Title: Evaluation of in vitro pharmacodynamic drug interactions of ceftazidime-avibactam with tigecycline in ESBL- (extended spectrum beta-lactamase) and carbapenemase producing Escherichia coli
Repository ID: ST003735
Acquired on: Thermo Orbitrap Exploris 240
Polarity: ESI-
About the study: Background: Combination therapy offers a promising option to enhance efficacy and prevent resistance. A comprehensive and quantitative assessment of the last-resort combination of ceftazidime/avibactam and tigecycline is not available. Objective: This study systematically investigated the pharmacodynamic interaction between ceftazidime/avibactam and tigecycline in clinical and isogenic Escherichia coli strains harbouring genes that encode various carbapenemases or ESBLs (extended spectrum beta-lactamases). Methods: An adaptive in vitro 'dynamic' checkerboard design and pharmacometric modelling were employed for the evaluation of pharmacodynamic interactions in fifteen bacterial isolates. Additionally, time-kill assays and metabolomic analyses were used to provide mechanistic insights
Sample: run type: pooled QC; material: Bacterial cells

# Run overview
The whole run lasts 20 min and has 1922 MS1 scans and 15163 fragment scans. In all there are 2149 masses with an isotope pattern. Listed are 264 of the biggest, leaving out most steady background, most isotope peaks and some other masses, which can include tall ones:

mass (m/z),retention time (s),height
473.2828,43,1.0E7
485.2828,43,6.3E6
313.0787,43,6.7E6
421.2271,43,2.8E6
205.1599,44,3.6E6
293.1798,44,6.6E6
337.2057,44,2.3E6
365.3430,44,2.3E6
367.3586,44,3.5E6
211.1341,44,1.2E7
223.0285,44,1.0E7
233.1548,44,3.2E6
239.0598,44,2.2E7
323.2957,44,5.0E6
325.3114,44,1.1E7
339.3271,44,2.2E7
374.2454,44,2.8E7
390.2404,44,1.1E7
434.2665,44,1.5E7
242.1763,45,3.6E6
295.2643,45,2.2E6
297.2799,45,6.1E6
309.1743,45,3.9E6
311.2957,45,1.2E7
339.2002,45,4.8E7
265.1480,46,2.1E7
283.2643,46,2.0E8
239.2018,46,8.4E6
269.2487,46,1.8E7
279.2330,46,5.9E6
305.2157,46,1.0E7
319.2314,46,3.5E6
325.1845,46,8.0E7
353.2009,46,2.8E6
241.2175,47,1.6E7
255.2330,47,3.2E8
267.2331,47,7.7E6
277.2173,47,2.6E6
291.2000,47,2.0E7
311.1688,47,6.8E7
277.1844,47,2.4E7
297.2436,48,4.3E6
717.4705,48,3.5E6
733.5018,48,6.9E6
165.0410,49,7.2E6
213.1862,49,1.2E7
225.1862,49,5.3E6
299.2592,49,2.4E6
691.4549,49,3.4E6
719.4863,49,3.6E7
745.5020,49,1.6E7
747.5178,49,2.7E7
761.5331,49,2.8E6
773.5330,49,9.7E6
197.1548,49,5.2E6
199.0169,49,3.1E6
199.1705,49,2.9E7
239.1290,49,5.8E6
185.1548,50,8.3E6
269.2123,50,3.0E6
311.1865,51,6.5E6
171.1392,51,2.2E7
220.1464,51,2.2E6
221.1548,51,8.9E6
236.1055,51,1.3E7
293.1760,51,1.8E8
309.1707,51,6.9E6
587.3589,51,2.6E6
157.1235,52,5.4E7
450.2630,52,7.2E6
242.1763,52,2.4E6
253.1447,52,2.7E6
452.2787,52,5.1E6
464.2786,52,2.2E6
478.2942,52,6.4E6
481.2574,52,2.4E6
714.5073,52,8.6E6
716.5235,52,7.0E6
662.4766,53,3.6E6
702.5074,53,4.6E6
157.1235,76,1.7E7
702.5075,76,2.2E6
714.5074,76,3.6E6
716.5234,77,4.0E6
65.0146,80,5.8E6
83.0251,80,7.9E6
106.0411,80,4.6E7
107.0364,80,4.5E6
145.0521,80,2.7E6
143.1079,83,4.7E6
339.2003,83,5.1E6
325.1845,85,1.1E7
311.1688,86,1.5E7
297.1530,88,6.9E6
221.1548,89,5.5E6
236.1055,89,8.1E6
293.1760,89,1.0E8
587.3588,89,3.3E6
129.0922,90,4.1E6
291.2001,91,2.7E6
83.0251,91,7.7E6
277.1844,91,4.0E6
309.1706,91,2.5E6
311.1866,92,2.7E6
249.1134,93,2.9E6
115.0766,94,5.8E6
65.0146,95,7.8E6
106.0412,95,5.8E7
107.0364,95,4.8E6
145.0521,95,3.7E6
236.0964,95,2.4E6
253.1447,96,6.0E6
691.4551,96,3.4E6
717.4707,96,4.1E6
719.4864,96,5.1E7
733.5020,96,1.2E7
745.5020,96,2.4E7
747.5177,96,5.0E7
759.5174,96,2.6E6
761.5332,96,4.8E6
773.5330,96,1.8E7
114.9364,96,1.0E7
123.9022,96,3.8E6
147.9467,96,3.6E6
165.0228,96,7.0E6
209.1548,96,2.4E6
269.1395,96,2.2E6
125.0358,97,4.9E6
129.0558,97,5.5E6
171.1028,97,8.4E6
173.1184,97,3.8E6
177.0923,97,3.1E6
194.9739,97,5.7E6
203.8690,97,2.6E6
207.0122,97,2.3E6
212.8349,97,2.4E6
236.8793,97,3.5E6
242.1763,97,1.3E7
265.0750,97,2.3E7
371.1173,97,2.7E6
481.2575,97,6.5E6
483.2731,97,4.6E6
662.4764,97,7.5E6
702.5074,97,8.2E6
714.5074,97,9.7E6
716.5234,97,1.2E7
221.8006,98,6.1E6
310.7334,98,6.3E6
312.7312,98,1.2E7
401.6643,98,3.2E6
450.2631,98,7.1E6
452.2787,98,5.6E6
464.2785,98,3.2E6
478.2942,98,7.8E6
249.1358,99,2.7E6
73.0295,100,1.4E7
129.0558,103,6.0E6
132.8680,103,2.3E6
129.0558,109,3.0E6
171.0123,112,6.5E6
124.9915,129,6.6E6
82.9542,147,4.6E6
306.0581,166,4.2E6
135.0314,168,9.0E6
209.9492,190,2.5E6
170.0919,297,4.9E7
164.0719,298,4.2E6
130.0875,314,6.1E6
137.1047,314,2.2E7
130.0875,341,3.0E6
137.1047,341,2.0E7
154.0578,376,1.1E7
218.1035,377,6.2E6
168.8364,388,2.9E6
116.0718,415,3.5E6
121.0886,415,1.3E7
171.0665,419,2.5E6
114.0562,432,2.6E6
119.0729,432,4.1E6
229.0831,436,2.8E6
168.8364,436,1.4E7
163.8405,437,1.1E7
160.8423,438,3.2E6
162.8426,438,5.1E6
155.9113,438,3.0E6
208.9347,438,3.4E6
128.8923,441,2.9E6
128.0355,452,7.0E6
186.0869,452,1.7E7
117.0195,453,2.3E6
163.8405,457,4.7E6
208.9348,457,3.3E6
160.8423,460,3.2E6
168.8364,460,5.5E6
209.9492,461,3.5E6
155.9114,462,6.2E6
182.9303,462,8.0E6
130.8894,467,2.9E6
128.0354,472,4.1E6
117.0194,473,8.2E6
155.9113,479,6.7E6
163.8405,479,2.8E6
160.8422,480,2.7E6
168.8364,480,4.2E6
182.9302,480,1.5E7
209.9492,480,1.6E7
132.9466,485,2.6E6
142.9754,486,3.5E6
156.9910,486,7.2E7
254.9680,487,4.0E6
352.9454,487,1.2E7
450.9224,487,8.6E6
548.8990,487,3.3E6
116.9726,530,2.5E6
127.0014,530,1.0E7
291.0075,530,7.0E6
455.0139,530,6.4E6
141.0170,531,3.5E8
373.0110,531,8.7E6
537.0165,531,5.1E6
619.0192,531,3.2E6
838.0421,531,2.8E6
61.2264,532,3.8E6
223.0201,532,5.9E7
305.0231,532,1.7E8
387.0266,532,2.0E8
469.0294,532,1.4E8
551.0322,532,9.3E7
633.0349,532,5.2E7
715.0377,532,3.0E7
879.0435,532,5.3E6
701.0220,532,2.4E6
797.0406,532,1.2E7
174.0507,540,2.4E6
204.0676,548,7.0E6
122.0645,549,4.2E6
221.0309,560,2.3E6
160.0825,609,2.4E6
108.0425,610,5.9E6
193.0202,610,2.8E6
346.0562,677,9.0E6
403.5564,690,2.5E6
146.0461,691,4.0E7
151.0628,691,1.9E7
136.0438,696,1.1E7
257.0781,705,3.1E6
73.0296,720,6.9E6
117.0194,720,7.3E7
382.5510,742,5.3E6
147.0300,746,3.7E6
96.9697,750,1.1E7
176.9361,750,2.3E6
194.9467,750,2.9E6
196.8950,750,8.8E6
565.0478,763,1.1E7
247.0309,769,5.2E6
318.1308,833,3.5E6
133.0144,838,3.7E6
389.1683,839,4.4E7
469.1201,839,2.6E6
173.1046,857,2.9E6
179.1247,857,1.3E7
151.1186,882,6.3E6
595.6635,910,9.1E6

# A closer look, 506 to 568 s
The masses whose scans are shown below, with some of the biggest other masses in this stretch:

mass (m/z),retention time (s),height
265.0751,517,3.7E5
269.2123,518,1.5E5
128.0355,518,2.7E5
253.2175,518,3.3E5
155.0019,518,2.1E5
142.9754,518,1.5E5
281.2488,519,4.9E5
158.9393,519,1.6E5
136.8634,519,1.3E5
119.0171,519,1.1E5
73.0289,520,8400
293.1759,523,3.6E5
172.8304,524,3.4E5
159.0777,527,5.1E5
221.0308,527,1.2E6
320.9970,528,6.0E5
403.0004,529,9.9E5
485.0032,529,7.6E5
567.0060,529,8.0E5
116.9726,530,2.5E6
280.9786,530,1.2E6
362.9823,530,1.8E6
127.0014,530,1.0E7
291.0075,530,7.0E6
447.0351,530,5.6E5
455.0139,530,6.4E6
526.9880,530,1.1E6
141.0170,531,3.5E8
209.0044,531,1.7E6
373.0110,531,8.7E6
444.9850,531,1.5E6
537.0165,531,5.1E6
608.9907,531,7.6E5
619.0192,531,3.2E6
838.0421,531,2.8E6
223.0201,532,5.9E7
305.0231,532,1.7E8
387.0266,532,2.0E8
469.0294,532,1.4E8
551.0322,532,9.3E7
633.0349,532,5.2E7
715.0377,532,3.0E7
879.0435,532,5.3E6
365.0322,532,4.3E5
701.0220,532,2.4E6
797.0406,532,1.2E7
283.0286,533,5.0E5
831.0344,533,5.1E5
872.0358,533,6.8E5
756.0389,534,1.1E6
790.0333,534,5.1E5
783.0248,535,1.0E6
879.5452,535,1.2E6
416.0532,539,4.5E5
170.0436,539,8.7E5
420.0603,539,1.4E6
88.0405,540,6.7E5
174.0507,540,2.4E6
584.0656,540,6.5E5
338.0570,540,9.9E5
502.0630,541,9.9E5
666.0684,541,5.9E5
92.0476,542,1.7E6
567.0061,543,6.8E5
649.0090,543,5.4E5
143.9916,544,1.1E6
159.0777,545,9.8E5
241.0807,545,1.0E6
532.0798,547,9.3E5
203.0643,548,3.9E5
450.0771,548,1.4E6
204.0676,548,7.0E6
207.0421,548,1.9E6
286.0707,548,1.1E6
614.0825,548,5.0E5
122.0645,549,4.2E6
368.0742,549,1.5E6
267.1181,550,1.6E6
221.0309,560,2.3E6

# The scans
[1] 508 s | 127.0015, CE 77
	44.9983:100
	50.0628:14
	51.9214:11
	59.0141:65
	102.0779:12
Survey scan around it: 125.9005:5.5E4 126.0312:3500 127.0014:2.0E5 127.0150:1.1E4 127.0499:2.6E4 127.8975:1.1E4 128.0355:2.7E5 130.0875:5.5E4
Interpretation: Reads as salt cluster ion (C3H4O4Na-). A better scan would help confirm this. Confidence 0.95.

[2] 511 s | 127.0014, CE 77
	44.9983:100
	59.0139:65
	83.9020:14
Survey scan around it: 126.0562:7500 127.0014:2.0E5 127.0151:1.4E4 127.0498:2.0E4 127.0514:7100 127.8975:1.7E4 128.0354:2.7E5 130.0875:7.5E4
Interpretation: Reads as salt cluster ion (C3H4O4Na-). A better scan would help confirm this. Confidence 0.95.

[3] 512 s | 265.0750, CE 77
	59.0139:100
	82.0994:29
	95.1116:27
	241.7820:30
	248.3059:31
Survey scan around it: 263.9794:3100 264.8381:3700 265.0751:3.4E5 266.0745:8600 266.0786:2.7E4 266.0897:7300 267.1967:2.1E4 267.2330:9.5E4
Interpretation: Best ion formula, uncertain: C10H17O6S-. A better scan would help confirm this. Some main peaks are unassigned, so the spectrum may be mixed.

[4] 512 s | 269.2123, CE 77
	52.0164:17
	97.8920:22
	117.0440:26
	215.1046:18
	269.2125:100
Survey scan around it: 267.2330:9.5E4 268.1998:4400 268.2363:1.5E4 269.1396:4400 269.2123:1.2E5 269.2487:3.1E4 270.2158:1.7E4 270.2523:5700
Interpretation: Best ion formula, uncertain: C16H29O3-.

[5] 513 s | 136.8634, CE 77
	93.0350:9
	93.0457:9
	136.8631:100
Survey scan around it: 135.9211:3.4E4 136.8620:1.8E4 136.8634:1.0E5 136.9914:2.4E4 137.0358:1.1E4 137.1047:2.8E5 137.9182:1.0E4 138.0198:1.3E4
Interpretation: Likely inorganic or metal-containing ion. A better scan would help confirm this. Confidence 0.78. The spectrum may be mixed.

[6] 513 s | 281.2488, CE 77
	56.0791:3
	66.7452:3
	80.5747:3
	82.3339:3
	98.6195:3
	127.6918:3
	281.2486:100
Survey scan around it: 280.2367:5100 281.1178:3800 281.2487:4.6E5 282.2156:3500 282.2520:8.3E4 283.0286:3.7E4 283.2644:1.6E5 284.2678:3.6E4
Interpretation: The ion is C18H33O2-. A better scan would help confirm this.

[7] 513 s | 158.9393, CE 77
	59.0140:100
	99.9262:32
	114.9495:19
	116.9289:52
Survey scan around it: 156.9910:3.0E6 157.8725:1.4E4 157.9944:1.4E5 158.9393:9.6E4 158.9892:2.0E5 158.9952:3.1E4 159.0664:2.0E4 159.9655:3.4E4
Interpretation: Likely inorganic or metal-containing ion. A better scan would help confirm this. Confidence 0.78. The spectrum may be mixed.

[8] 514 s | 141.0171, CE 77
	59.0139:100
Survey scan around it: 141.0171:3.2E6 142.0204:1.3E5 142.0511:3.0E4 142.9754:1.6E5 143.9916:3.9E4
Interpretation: Best ion formula, uncertain: C4H6NaO4-. Another ion of the same compound would help confirm this. Confidence 0.82.
Peak assignments: 59.0139 = C2H3O2- (C2H3NaO2 lost)

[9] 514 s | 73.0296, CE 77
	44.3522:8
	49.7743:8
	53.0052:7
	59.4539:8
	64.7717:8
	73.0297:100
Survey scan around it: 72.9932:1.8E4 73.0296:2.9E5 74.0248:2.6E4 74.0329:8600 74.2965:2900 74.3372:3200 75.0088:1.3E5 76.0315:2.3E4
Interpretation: The ion is C3H5O2-. A better scan would help confirm this.

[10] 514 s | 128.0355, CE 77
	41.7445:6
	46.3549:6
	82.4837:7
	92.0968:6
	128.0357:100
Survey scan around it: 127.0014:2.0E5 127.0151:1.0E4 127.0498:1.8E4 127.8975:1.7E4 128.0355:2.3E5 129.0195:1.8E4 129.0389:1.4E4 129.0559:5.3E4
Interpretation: Best ion formula, uncertain: C5H6NO3-. A better scan would help confirm this.

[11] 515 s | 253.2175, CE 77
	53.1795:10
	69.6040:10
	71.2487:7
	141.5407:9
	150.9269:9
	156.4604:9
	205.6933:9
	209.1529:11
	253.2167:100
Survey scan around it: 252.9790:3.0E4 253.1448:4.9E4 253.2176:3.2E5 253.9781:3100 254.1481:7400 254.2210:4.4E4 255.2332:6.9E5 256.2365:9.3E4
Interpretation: The ion is C16H29O2-. A better scan would help confirm this.

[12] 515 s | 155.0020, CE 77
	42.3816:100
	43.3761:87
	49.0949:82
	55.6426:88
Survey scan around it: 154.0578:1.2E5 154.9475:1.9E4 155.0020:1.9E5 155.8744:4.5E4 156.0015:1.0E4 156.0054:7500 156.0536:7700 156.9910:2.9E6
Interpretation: Best ion formula, uncertain: C3H7O5S-. A better scan would help confirm this. Some main peaks are unassigned, so the spectrum may be mixed.

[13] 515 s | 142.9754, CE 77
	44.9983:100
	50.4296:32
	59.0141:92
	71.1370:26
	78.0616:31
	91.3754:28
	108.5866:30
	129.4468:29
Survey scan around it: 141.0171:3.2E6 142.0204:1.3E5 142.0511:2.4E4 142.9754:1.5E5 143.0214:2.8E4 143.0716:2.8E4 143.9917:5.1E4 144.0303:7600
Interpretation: Reads as salt cluster ion (C3H4O4K-). A better scan would help confirm this. Confidence 0.95.

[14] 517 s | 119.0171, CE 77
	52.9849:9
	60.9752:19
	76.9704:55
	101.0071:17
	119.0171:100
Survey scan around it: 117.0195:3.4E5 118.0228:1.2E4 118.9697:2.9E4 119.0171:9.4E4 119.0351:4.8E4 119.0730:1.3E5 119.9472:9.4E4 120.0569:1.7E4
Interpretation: Best ion formula, uncertain: C4H7O2S-. Confidence 0.51. Class: Sulfonyls. The spectrum may be mixed.
Peak assignments: 60.9752 = CHOS- (C3H6O lost) | 76.9704 = CHO2S- (C3H6 lost) | 101.0071 = C4H5OS- (H2O lost) | 119.0171 = precursor

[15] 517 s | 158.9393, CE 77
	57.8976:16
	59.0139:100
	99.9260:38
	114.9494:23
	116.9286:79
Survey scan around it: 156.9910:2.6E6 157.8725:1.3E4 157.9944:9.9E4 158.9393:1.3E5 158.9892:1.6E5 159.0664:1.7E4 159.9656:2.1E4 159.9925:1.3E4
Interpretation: Likely inorganic or metal-containing ion. Confidence 0.80. The spectrum may be mixed.

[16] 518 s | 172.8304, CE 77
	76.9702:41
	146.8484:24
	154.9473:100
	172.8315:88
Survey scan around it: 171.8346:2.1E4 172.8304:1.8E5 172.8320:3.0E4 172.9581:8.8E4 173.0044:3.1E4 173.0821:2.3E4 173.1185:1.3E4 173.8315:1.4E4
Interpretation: Likely inorganic or metal-containing ion. A better scan would help confirm this. Confidence 0.78. The spectrum may be mixed.

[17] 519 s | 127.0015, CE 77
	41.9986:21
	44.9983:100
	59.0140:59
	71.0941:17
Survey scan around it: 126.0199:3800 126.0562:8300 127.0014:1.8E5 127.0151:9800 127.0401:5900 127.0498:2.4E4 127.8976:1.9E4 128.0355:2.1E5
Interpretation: Reads as salt cluster ion (C3H4O4Na-). Confidence 0.97.

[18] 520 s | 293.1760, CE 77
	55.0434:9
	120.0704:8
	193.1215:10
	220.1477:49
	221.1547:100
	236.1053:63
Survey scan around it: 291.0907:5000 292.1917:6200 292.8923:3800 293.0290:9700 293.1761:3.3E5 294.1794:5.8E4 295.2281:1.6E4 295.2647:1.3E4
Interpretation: Ranked ion formulas (unconfirmed): C17H25O4- 0.90.

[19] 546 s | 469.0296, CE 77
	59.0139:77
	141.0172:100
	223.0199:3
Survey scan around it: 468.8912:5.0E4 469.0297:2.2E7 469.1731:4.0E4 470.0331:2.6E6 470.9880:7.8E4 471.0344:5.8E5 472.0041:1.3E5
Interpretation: Reads as salt cluster ion (C12H18O12Na5-). Confidence 0.92.

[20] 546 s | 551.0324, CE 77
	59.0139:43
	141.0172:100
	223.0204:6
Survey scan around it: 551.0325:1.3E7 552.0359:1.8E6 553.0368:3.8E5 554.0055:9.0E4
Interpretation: Reads as salt cluster ion (C14H21O14Na6-). Confidence 0.94.

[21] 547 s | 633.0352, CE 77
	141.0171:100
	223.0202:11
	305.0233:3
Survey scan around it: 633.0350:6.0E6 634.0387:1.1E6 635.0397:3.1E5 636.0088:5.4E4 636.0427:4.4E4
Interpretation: Reads as salt cluster ion (C16H24O16Na7-). Confidence 0.73.

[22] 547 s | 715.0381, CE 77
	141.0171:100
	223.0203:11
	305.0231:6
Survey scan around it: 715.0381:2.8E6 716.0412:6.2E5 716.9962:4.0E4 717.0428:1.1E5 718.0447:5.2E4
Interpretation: Reads as salt cluster ion (C18H27O18Na8-). Confidence 0.65.

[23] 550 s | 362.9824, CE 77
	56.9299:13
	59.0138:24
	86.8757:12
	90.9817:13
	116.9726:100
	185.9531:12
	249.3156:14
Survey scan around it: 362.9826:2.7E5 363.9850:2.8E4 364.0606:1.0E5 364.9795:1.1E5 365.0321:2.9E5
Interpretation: Likely inorganic or metal-containing ion. Confidence 0.65.

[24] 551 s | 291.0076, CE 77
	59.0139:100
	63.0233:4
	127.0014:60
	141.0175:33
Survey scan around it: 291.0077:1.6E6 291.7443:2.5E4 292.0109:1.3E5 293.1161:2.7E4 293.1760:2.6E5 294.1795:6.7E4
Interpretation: The ion is C7H14Cl2N2O4P-. A better scan would help confirm this.

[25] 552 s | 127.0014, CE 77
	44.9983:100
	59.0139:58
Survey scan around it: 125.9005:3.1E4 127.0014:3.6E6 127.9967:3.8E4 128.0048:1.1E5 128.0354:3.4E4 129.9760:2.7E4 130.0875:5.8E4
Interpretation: Reads as salt cluster ion (C3H4O4Na-). Confidence 0.97.

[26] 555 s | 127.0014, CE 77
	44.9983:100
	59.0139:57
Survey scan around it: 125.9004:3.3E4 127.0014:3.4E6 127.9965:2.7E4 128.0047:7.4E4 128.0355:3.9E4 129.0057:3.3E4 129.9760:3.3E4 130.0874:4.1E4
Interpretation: Reads as salt cluster ion (C3H4O4Na-). Confidence 0.97.

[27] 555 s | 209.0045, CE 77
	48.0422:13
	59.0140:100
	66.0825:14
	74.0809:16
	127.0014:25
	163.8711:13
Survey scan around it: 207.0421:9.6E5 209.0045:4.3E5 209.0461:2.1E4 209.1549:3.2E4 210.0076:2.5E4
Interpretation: Reads as salt cluster ion (C5H7O6Na2-). A better scan would help confirm this. Confidence 0.94.

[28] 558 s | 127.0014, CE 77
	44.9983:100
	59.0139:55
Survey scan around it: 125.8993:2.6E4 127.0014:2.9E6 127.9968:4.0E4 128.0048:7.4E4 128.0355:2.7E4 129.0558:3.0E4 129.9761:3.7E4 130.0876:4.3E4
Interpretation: Reads as salt cluster ion (C3H4O4Na-). Confidence 0.97.

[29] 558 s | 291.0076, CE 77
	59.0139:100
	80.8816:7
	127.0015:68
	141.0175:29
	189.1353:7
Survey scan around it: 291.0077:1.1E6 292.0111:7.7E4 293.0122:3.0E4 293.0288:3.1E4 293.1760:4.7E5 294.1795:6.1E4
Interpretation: The ion is C7H14Cl2N2O4P-. A better scan would help confirm this.

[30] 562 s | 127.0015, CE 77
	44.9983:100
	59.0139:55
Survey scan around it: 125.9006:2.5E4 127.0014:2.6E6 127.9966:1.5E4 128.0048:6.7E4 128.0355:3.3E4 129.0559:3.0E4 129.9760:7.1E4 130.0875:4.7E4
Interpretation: Reads as salt cluster ion (C3H4O4Na-). Confidence 0.97.

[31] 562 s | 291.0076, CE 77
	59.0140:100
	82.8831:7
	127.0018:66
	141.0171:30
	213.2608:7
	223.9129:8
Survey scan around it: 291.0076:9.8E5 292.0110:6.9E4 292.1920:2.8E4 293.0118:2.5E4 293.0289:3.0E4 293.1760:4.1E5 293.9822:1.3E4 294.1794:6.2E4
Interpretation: The ion is C7H14Cl2N2O4P-. A better scan would help confirm this.

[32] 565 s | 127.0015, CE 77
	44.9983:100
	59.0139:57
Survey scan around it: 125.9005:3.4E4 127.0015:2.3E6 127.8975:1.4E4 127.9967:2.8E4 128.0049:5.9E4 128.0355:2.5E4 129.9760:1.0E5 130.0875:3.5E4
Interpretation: Reads as salt cluster ion (C3H4O4Na-). A better scan would help confirm this. Confidence 0.95.

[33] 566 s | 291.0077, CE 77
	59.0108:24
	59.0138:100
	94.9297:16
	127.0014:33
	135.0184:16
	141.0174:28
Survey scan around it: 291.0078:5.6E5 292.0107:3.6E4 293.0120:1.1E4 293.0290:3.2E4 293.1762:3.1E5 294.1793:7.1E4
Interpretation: The ion is C7H14Cl2N2O4P-. A better scan would help confirm this. Some main peaks are unassigned, so the spectrum may be mixed.

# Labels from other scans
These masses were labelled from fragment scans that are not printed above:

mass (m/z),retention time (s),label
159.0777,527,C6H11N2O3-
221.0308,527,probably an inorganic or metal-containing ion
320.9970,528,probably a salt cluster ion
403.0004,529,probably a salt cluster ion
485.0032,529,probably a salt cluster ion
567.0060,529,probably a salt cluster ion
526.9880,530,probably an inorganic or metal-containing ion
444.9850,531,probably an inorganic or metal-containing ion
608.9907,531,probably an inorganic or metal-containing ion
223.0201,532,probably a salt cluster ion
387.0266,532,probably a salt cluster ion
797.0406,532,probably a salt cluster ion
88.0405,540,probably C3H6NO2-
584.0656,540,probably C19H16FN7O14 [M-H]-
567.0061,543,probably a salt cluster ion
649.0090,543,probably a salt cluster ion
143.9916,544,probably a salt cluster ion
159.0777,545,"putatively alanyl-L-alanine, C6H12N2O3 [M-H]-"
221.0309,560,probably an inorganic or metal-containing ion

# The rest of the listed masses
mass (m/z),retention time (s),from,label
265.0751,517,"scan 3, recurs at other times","tentatively C10H17O6S- (the spectrum may be mixed) (perhaps background, or a peak's tail)"
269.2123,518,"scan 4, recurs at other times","tentatively C16H29O3- (perhaps background, or a peak's tail)"
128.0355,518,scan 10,tentatively C5H6NO3-
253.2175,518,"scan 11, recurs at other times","probably C16H29O2- (perhaps background, or a peak's tail)"
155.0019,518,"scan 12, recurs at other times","tentatively C3H7O5S- (the spectrum may be mixed) (perhaps background, or a peak's tail)"
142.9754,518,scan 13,probably a salt cluster ion
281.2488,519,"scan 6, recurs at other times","probably C18H33O2- (perhaps background, or a peak's tail)"
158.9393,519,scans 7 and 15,probably an inorganic or metal-containing ion
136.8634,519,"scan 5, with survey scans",probably an isotope peak of 134.8663
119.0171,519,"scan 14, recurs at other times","tentatively C4H7O2S- (the spectrum may be mixed) (perhaps background, or a peak's tail)"
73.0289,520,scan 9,probably C3H5O2-
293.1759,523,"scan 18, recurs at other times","unknown (perhaps background, or a peak's tail)"
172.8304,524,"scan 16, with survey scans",probably an isotope peak of 170.8334
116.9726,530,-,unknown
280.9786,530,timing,probably [M+Cl]- of the molecule that gives 291.0075 (C6H13Cl2N2O2P)
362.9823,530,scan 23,probably an inorganic or metal-containing ion
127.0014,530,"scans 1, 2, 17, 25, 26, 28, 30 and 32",probably a salt cluster ion
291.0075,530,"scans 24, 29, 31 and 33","probably C7H14Cl2N2O4P-, which with 305.0231 and 280.9786 fits [M+HCOO]- of C6H13Cl2N2O2P"
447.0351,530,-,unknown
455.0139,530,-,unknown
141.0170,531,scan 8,tentatively C4H6NaO4-
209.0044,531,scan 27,probably a salt cluster ion
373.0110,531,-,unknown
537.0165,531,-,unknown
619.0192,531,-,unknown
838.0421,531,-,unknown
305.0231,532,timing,probably [M+CH3COO]- of the molecule that gives 291.0075 (C6H13Cl2N2O2P)
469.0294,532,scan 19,probably a salt cluster ion
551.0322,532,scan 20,probably a salt cluster ion
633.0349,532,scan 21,probably a salt cluster ion
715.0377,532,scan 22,probably a salt cluster ion
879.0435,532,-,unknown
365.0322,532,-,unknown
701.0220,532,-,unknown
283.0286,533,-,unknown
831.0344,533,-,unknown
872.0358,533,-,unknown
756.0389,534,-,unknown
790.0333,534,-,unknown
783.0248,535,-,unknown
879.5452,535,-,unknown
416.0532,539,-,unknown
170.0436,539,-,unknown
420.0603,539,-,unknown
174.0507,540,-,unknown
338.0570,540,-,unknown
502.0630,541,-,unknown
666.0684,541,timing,probably [M-H+CH3COONa]- of the molecule that gives 584.0656 (C19H16FN7O14)
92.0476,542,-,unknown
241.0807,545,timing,probably [M-H+CH3COONa]- of the molecule that gives 159.0777 (putatively alanyl-L-alanine)
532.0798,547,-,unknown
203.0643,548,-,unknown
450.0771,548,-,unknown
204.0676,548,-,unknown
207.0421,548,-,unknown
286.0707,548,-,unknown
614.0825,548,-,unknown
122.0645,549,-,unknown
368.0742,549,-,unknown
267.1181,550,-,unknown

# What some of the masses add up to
- At 530 s, 3 masses probably come from one molecule, C6H13Cl2N2O2P: 291.0075 [M+HCOO]-, 305.0231 [M+CH3COO]- and 280.9786 [M+Cl]-.
- At 540 s, 2 masses probably come from one molecule, C19H16FN7O14: 584.0656 [M-H]- and 666.0684 [M-H+CH3COONa]-.
- At 545 s, 2 masses probably come from one molecule, putatively alanyl-L-alanine (C6H12N2O3): 159.0777 [M-H]- and 241.0807 [M-H+CH3COONa]-.